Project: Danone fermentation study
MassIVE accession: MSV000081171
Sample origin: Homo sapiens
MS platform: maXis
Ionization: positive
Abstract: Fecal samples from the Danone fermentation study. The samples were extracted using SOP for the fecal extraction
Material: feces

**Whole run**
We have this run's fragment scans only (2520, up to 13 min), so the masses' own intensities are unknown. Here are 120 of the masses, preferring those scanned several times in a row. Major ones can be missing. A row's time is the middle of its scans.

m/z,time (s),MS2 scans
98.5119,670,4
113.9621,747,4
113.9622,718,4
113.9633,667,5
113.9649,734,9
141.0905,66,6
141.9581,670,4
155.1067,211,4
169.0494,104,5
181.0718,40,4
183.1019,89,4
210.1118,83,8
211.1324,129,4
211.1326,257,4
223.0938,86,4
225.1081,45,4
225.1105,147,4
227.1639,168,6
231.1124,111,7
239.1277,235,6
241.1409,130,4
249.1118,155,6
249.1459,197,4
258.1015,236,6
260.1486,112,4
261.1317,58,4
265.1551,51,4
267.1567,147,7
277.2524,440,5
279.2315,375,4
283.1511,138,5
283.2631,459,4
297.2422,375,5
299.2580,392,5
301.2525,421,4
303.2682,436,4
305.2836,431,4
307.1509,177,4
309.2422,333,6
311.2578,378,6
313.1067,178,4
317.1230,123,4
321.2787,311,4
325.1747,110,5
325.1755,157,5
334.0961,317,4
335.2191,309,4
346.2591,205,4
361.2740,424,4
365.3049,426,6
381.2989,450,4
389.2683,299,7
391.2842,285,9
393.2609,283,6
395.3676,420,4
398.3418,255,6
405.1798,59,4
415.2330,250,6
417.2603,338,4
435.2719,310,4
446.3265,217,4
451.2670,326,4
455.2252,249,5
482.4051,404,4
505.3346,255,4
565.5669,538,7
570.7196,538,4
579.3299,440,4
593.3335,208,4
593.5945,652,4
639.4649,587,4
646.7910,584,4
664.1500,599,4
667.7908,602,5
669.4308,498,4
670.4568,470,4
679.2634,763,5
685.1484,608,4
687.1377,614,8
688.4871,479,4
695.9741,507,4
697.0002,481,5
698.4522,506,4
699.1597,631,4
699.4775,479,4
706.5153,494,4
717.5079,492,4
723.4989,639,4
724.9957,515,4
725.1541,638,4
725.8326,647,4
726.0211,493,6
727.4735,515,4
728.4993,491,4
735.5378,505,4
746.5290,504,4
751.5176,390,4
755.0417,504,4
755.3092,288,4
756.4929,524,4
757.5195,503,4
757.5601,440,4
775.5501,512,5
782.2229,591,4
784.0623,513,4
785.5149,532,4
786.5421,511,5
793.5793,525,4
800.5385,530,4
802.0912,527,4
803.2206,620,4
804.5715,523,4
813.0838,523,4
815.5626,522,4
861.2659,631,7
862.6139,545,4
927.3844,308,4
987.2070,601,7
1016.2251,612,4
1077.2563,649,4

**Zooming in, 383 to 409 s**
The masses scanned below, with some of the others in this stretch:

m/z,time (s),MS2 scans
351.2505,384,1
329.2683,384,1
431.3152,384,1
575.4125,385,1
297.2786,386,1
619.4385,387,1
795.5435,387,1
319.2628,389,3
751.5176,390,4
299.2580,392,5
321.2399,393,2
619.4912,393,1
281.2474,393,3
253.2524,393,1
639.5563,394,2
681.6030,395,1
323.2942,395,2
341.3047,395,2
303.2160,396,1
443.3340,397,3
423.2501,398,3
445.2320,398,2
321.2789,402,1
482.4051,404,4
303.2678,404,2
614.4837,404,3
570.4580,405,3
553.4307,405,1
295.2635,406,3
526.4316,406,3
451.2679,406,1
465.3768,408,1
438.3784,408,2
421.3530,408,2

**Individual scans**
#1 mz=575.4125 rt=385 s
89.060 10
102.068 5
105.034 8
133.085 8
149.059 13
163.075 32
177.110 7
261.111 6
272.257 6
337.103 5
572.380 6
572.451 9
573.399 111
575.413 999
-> Composition C29H60NaO9+; not identified further. Another ion of the same compound would help confirm this.

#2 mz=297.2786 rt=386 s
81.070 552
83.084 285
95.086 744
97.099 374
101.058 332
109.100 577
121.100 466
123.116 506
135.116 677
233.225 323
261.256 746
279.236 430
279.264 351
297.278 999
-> Composition C19H37O2+; not identified further.

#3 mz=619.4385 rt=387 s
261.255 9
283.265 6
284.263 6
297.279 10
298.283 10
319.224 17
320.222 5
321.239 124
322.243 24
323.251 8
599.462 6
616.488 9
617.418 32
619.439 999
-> C31H64NaO10+; most likely C31H64O10 as [M+Na]+. No structure assigned. Another ion of the same compound would help confirm this. Confidence 0.75.
Peak formulas, by exact mass:
  297.279 = C19H37O2+
  619.439 = precursor

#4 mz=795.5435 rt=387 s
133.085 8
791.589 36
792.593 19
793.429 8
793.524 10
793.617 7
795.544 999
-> Composition C39H80NaO14+; not identified further. Another ion of the same compound would help confirm this.

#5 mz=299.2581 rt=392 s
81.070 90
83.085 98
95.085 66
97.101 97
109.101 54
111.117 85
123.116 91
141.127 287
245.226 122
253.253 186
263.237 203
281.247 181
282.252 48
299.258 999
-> Composition C18H35O3+; not identified further. Confidence 1.00.
Peak formulas, by exact mass:
  81.070 = C6H9+
  83.085 = C6H11+
  95.085 = C7H11+
  97.101 = C7H13+
  109.101 = C8H13+
  111.117 = C8H15+
  123.116 = C9H15+
  141.127 = C9H17O+
  245.226 = C18H29+
  253.253 = C17H33O+
  263.237 = C18H31O+
  281.247 = C18H33O2+
  299.258 = precursor

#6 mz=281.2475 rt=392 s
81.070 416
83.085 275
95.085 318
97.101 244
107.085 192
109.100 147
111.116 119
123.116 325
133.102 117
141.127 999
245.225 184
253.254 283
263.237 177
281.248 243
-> Composition C18H33O2+; not identified further. Confidence 1.00.
Peak formulas, by exact mass:
  81.070 = C6H9+
  83.085 = C6H11+
  95.085 = C7H11+
  97.101 = C7H13+
  107.085 = C8H11+
  109.100 = C8H13+
  111.116 = C8H15+
  123.116 = C9H15+
  133.102 = C10H13+
  141.127 = C9H17O+
  263.237 = C18H31O+
  281.248 = precursor

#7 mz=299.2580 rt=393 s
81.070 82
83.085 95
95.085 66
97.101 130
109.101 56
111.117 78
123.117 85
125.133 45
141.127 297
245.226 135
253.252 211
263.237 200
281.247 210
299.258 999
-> Composition C18H35O3+; not identified further. Confidence 1.00.
Peak formulas, by exact mass:
  81.070 = C6H9+
  83.085 = C6H11+
  95.085 = C7H11+
  97.101 = C7H13+
  109.101 = C8H13+
  111.117 = C8H15+
  123.117 = C9H15+
  125.133 = C9H17+
  141.127 = C9H17O+
  245.226 = C18H29+
  253.252 = C17H33O+
  263.237 = C18H31O+
  281.247 = C18H33O2+
  299.258 = precursor

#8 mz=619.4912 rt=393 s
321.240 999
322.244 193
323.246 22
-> Ion formula probably C36H68NaO6+. Confidence 0.82.
Peak formulas, by exact mass:
  321.240 = C18H34NaO3+

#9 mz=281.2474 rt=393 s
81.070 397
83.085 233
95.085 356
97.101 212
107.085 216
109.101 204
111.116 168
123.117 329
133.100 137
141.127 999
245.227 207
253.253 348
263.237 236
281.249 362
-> Composition C18H33O2+; not identified further. Confidence 1.00.
Peak formulas, by exact mass:
  81.070 = C6H9+
  83.085 = C6H11+
  95.085 = C7H11+
  97.101 = C7H13+
  107.085 = C8H11+
  109.101 = C8H13+
  111.116 = C8H15+
  123.117 = C9H15+
  133.100 = C10H13+
  141.127 = C9H17O+
  245.227 = C18H29+
  253.253 = C17H33O+
  263.237 = C18H31O+
  281.249 = precursor

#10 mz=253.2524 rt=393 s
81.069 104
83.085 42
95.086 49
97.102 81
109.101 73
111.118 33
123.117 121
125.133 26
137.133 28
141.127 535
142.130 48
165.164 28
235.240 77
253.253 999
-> C17H33O+; most likely C17H32O as [M+H]+. No structure assigned. Confidence 0.89.
Peak formulas, by exact mass:
  81.069 = C6H9+
  83.085 = C6H11+
  95.086 = C7H11+
  97.102 = C7H13+
  109.101 = C8H13+
  123.117 = C9H15+
  125.133 = C9H17+
  137.133 = C10H17+
  141.127 = C9H17O+
  165.164 = C12H21+
  235.240 = C17H31+
  253.253 = precursor

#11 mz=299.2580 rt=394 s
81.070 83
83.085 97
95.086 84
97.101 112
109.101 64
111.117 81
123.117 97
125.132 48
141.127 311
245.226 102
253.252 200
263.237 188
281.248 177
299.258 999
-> Composition C18H35O3+; not identified further. Confidence 1.00. Likely class: Fatty Acyls.
Peak formulas, by exact mass:
  81.070 = C6H9+
  83.085 = C6H11+
  95.086 = C7H11+
  97.101 = C7H13+
  109.101 = C8H13+
  111.117 = C8H15+
  123.117 = C9H15+
  125.132 = C9H17+
  141.127 = C9H17O+
  245.226 = C18H29+
  253.252 = C17H33O+
  263.237 = C18H31O+
  281.248 = C18H33O2+
  299.258 = precursor

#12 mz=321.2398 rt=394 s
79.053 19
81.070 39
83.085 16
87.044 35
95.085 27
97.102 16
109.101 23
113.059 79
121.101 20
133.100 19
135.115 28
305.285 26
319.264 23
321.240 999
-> Ion formula probably C18H34NaO3+. Confidence 0.78.
Candidates for C18H34O3 [M+Na]+, with the chance of each:
  FA 18:1+1O, CCCCCCCCC1OC1CCCCCCCC(=O)O 6%
  something else 94%
Peak formulas, by exact mass:
  79.053 = C6H7+
  81.070 = C6H9+
  83.085 = C6H11+
  87.044 = C4H7O2+
  95.085 = C7H11+
  97.102 = C7H13+
  109.101 = C8H13+
  113.059 = C6H9O2+
  121.101 = C9H13+
  133.100 = C10H13+
  321.240 = precursor

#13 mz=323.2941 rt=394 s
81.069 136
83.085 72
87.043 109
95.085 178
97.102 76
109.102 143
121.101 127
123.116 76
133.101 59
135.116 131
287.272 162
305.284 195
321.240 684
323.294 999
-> Composition C21H39O2+; not identified further. This scan alone may not settle the call. Confidence 0.95.
Peak formulas, by exact mass:
  81.069 = C6H9+
  83.085 = C6H11+
  87.043 = C4H7O2+
  95.085 = C7H11+
  97.102 = C7H13+
  109.102 = C8H13+
  121.101 = C9H13+
  123.116 = C9H15+
  133.101 = C10H13+
  135.116 = C10H15+
  287.272 = C21H35+
  305.284 = C21H37O+
  323.294 = precursor

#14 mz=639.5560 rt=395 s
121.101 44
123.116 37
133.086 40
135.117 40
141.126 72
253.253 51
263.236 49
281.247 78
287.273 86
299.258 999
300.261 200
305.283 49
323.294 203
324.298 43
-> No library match. Formula candidates: C39H75O6+ 0.76. The first would be C39H74O6 as [M+H]+. Assuming C39H75O6+: fragment formulas: 323.294 C21H39O2+, 305.283 C21H37O+, 299.258 C18H35O3+, 287.273 C21H35+, 281.247 C18H33O2+, 263.236 C18H31O+, 253.253 C17H33O+, 141.126 C9H17O+, 135.117 C10H15+, 121.101 C9H13+.

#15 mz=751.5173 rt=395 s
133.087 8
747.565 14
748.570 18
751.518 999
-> Composition C37H76NaO13+; not identified further. Another ion of the same compound would help confirm this.

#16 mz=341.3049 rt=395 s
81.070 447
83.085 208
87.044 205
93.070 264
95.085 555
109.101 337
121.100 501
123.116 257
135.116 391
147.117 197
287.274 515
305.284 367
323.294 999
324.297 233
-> C21H41O3+; most likely C21H40O3 as [M+H]+. No structure assigned. Confidence 0.98.
Candidates for C21H40O3 [M+H]+, with the chance of each:
  henicosa-12,15-diene-1,2,4-triol, CCCCCC=CCC=CCCCCCCCC(O)CC(O)CO 27%
  henicosa-12,15-diene-1,2,3-triol, CCCCCC=CCC=CCCCCCCCCC(O)C(O)CO 5%
  something else 68%
Peak formulas, by exact mass:
  81.070 = C6H9+
  83.085 = C6H11+
  87.044 = C4H7O2+
  93.070 = C7H9+
  95.085 = C7H11+
  109.101 = C8H13+
  121.100 = C9H13+
  123.116 = C9H15+
  135.116 = C10H15+
  147.117 = C11H15+
  287.274 = C21H35+
  305.284 = C21H37O+
  323.294 = C21H39O2+

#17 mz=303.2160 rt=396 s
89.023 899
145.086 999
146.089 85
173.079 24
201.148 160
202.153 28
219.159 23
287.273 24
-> [M+H]+ of C16H30O5, probably dibutyl 2-butoxybutanedioate, CCCCOC(=O)CC(OCCCC)C(=O)OCCCC. Confidence 0.72.
Candidates for C16H30O5 [M+H]+, with the chance of each:
  dibutyl 2-butoxybutanedioate, CCCCOC(=O)CC(OCCCC)C(=O)OCCCC 72%
  bis(2-methylpropyl) 2-(2-methylpropoxy)butanedioate, CC(C)COC(=O)CC(OCC(C)C)C(=O)OCC(C)C 3%
  something else 25%
Peak formulas, by exact mass:
  89.023 = C3H5O3+
  145.086 = C7H13O3+
  201.148 = C11H21O3+

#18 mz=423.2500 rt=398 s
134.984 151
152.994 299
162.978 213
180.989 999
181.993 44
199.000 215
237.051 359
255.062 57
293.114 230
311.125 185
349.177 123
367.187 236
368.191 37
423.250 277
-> [M+H]+ of C20H39O7P, probably dibutyl 2-dibutoxyphosphorylbutanedioate, CCCCOC(=O)CC(C(=O)OCCCC)P(=O)(OCCCC)OCCCC. Confidence 0.76.
Candidates for C20H39O7P [M+H]+, with the chance of each:
  dibutyl 2-dibutoxyphosphorylbutanedioate, CCCCOC(=O)CC(C(=O)OCCCC)P(=O)(OCCCC)OCCCC 76%
  something else 24%
Peak formulas, by exact mass:
  134.984 = C3H4O4P+
  152.994 = C3H6O5P+
  162.978 = C4H4O5P+
  180.989 = C4H6O6P+
  199.000 = C4H8O7P+
  237.051 = C8H14O6P+
  255.062 = C8H16O7P+
  293.114 = C12H22O6P+
  311.125 = C12H24O7P+
  349.177 = C16H30O6P+
  367.187 = C16H32O7P+
  423.250 = precursor

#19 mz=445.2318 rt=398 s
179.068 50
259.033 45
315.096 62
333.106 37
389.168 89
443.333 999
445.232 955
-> Appears at about the same time as scan 18, and together they fit one molecule, C20H39O7P, as [M+H]+ there and [M+Na]+ here. The ion is then C20H39NaO7P+.

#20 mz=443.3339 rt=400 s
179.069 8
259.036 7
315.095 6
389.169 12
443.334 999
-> Composition C23H48NaO6+; not identified further. Another ion of the same compound would help confirm this.

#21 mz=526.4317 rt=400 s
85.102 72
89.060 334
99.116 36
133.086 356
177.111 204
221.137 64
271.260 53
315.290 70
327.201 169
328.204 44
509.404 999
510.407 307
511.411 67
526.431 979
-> C27H60NO8+; most likely C27H56O8 as [M+NH4]+. No structure assigned. Confidence 0.92.
Candidates for C27H56O8 [M+NH4]+, with the chance of each:
  CCCCCCCCCCCCCOCCOCCOCCOCCOCCOCCOCCO 23%
  CC(C)CCCCCCCCCCOCCOCCOCCOCCOCCOCCOCCO 16%
  something else 61%
Peak formulas, by exact mass:
  85.102 = C6H13+
  327.201 = C14H31O8+
  509.404 = C27H57O8+
  526.431 = precursor

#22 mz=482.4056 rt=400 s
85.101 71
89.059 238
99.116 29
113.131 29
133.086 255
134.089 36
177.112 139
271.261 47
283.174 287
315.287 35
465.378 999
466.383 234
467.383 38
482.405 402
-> C25H56NO7+; most likely C25H52O7 as [M+NH4]+. No structure assigned. Confidence 0.90.
Candidates for C25H52O7 [M+NH4]+, with the chance of each:
  CCCCCCCCCCCCCOCCOCCOCCOCCOCCOCCO 33%
  CC(C)CCCCCCCCCCOCCOCCOCCOCCOCCOCCO 15%
  something else 52%
Peak formulas, by exact mass:
  85.101 = C6H13+
  283.174 = C12H27O7+
  465.378 = C25H53O7+
  482.405 = precursor

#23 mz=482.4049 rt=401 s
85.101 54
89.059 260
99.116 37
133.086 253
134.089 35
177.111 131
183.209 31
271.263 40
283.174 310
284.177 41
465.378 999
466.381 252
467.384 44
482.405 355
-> C25H56NO7+; most likely C25H52O7 as [M+NH4]+. No structure assigned. Confidence 0.90.
Candidates for C25H52O7 [M+NH4]+, with the chance of each:
  CCCCCCCCCCCCCOCCOCCOCCOCCOCCOCCO 33%
  CC(C)CCCCCCCCCCOCCOCCOCCOCCOCCOCCO 15%
  something else 52%
Peak formulas, by exact mass:
  85.101 = C6H13+
  283.174 = C12H27O7+
  465.378 = C25H53O7+
  482.405 = precursor

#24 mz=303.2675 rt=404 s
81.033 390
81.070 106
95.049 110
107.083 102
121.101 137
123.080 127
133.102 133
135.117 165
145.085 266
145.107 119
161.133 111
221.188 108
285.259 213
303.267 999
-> Ion formula probably C21H35O+.

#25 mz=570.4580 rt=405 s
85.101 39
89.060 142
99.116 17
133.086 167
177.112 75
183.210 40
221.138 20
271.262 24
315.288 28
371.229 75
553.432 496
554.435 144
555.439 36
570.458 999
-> C29H64NO9+; most likely C29H60O9 as [M+NH4]+. No structure assigned. Confidence 0.97.
Candidates for C29H60O9 [M+NH4]+, with the chance of each:
  CCCCCCCCCCCCCOCCOCCOCCOCCOCCOCCOCCOCCO 33%
  CC(C)CCCCCCCCCCOCCOCCOCCOCCOCCOCCOCCOCCO 7%
  something else 60%
Peak formulas, by exact mass:
  85.101 = C6H13+
  89.060 = C4H9O2+
  133.086 = C6H13O3+
  177.112 = C8H17O4+
  183.210 = C13H27+
  221.138 = C10H21O5+
  271.262 = C17H35O2+
  553.432 = C29H61O9+
  570.458 = precursor

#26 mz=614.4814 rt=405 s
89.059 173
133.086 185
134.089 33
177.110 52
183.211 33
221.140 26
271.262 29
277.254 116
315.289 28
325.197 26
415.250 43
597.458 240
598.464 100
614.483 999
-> Ion formula probably C31H68NO10+. Another ion of the same compound would help confirm this. Confidence 0.72.
Peak formulas, by exact mass:
  89.059 = C4H9O2+
  133.086 = C6H13O3+
  183.211 = C13H27+
  221.140 = C13H19NO2+•
  271.262 = C17H35O2+
  315.289 = C19H39O3+
  597.458 = C31H65O10+
  614.483 = precursor

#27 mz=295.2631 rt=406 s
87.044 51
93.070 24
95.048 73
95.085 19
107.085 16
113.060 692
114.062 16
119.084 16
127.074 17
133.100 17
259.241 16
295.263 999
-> C19H35O2+; most likely C19H34O2 as [M+H]+. No structure assigned. Confidence 0.72.
Candidates for C19H34O2 [M+H]+, with the chance of each:
  tridecyl (2E,4E)-hexa-2,4-dienoate, CC=CC=CC(=O)OCCCCCCCCCCCCC 13%
  something else 87%
Peak formulas, by exact mass:
  87.044 = C4H7O2+
  113.060 = C6H9O2+
  295.263 = precursor

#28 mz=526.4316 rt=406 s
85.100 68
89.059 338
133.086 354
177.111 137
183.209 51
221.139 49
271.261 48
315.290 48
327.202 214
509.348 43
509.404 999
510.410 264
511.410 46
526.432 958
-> C27H60NO8+; most likely C27H56O8 as [M+NH4]+. No structure assigned. Confidence 0.92.
Candidates for C27H56O8 [M+NH4]+, with the chance of each:
  CCCCCCCCCCCCCOCCOCCOCCOCCOCCOCCOCCO 23%
  CC(C)CCCCCCCCCCOCCOCCOCCOCCOCCOCCOCCO 16%
  something else 61%
Peak formulas, by exact mass:
  327.202 = C14H31O8+
  509.404 = C27H57O8+
  526.432 = precursor

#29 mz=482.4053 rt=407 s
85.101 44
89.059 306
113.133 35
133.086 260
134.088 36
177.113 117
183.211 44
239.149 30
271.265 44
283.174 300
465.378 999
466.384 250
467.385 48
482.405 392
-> C25H56NO7+; most likely C25H52O7 as [M+NH4]+. No structure assigned. Confidence 0.90.
Candidates for C25H52O7 [M+NH4]+, with the chance of each:
  CCCCCCCCCCCCCOCCOCCOCCOCCOCCOCCO 33%
  CC(C)CCCCCCCCCCOCCOCCOCCOCCOCCOCCO 15%
  something else 52%
Peak formulas, by exact mass:
  85.101 = C6H13+
  183.211 = C13H27+
  283.174 = C12H27O7+
  465.378 = C25H53O7+
  482.405 = precursor

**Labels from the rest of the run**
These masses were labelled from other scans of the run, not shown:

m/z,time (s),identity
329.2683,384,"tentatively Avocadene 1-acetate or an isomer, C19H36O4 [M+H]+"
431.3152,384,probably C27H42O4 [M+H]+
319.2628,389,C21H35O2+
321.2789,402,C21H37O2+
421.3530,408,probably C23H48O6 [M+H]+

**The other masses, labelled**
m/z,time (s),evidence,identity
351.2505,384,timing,probably [M+Na]+ of the molecule that gives 329.2683 (tentatively Avocadene 1-acetate or an isomer)
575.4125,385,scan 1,probably C29H60NaO9+
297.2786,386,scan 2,probably C19H37O2+
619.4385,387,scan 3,probably C31H64O10 [M+Na]+
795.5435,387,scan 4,probably C39H80NaO14+
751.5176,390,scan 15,probably C37H76NaO13+
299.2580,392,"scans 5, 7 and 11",C18H35O3+
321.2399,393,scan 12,tentatively C18H34NaO3+
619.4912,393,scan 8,tentatively C36H68NaO6+
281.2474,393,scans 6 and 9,C18H33O2+
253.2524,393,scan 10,probably C17H32O [M+H]+
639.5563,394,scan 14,unassigned
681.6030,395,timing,probably [2M+H]+ of the molecule that gives 341.3047 (C21H40O3)
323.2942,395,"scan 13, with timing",probably [M+H-H2O]+ of the molecule that gives 341.3047 (C21H40O3)
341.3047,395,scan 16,probably C21H40O3 [M+H]+
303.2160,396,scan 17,"likely dibutyl 2-butoxybutanedioate, C16H30O5 [M+H]+, usually a lab contaminant"
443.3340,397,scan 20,probably C23H48NaO6+
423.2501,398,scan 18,"likely dibutyl 2-dibutoxyphosphorylbutanedioate, C20H39O7P [M+H]+, usually a lab contaminant"
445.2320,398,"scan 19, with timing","probably [M+Na]+ of the molecule that gives 423.2501 (likely dibutyl 2-dibutoxyphosphorylbutanedioate), usually a lab contaminant"
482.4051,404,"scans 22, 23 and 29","probably C25H52O7 [M+NH4]+, in a PEG-type series, so probably a contaminant"
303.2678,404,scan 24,tentatively C21H35O+
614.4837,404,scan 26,"tentatively C31H68NO10+, in a PEG-type series, so probably a contaminant"
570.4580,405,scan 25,"probably C29H60O9 [M+NH4]+, in a PEG-type series, so probably a contaminant"
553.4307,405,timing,"probably [M+H]+ of the molecule that gives 570.4580 (C29H60O9), in a PEG-type series, so probably a contaminant"
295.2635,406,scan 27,probably C19H34O2 [M+H]+
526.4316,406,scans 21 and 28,"probably C27H56O8 [M+NH4]+, in a PEG-type series, so probably a contaminant"
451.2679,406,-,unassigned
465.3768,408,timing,"probably [M+H]+ of the molecule that gives 482.4051 (C25H52O7), in a PEG-type series, so probably a contaminant"
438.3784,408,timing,probably [M+NH4]+ of the molecule that gives 421.3530 (C23H48O6)

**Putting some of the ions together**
- At 384 s, 2 masses probably come from one molecule, tentatively Avocadene 1-acetate or an isomer (C19H36O4): 329.2683 [M+H]+ and 351.2505 [M+Na]+.
- At 395 s, 3 masses probably come from one molecule, C21H40O3: 341.3047 [M+H]+, 323.2942 [M+H-H2O]+ and 681.6030 [2M+H]+.
- At 398 s, 2 masses probably come from one molecule, likely dibutyl 2-dibutoxyphosphorylbutanedioate (C20H39O7P), usually a lab contaminant: 423.2501 [M+H]+ and 445.2320 [M+Na]+.
- At 404 s, 2 masses probably come from one molecule, C25H52O7, in a PEG-type series, so probably a contaminant: 482.4051 [M+NH4]+ and 465.3768 [M+H]+.
- At 405 s, 2 masses probably come from one molecule, C29H60O9, in a PEG-type series, so probably a contaminant: 570.4580 [M+NH4]+ and 553.4307 [M+H]+.
- At 408 s, 2 masses probably come from one molecule, C23H48O6: 421.3530 [M+H]+ and 438.3784 [M+NH4]+.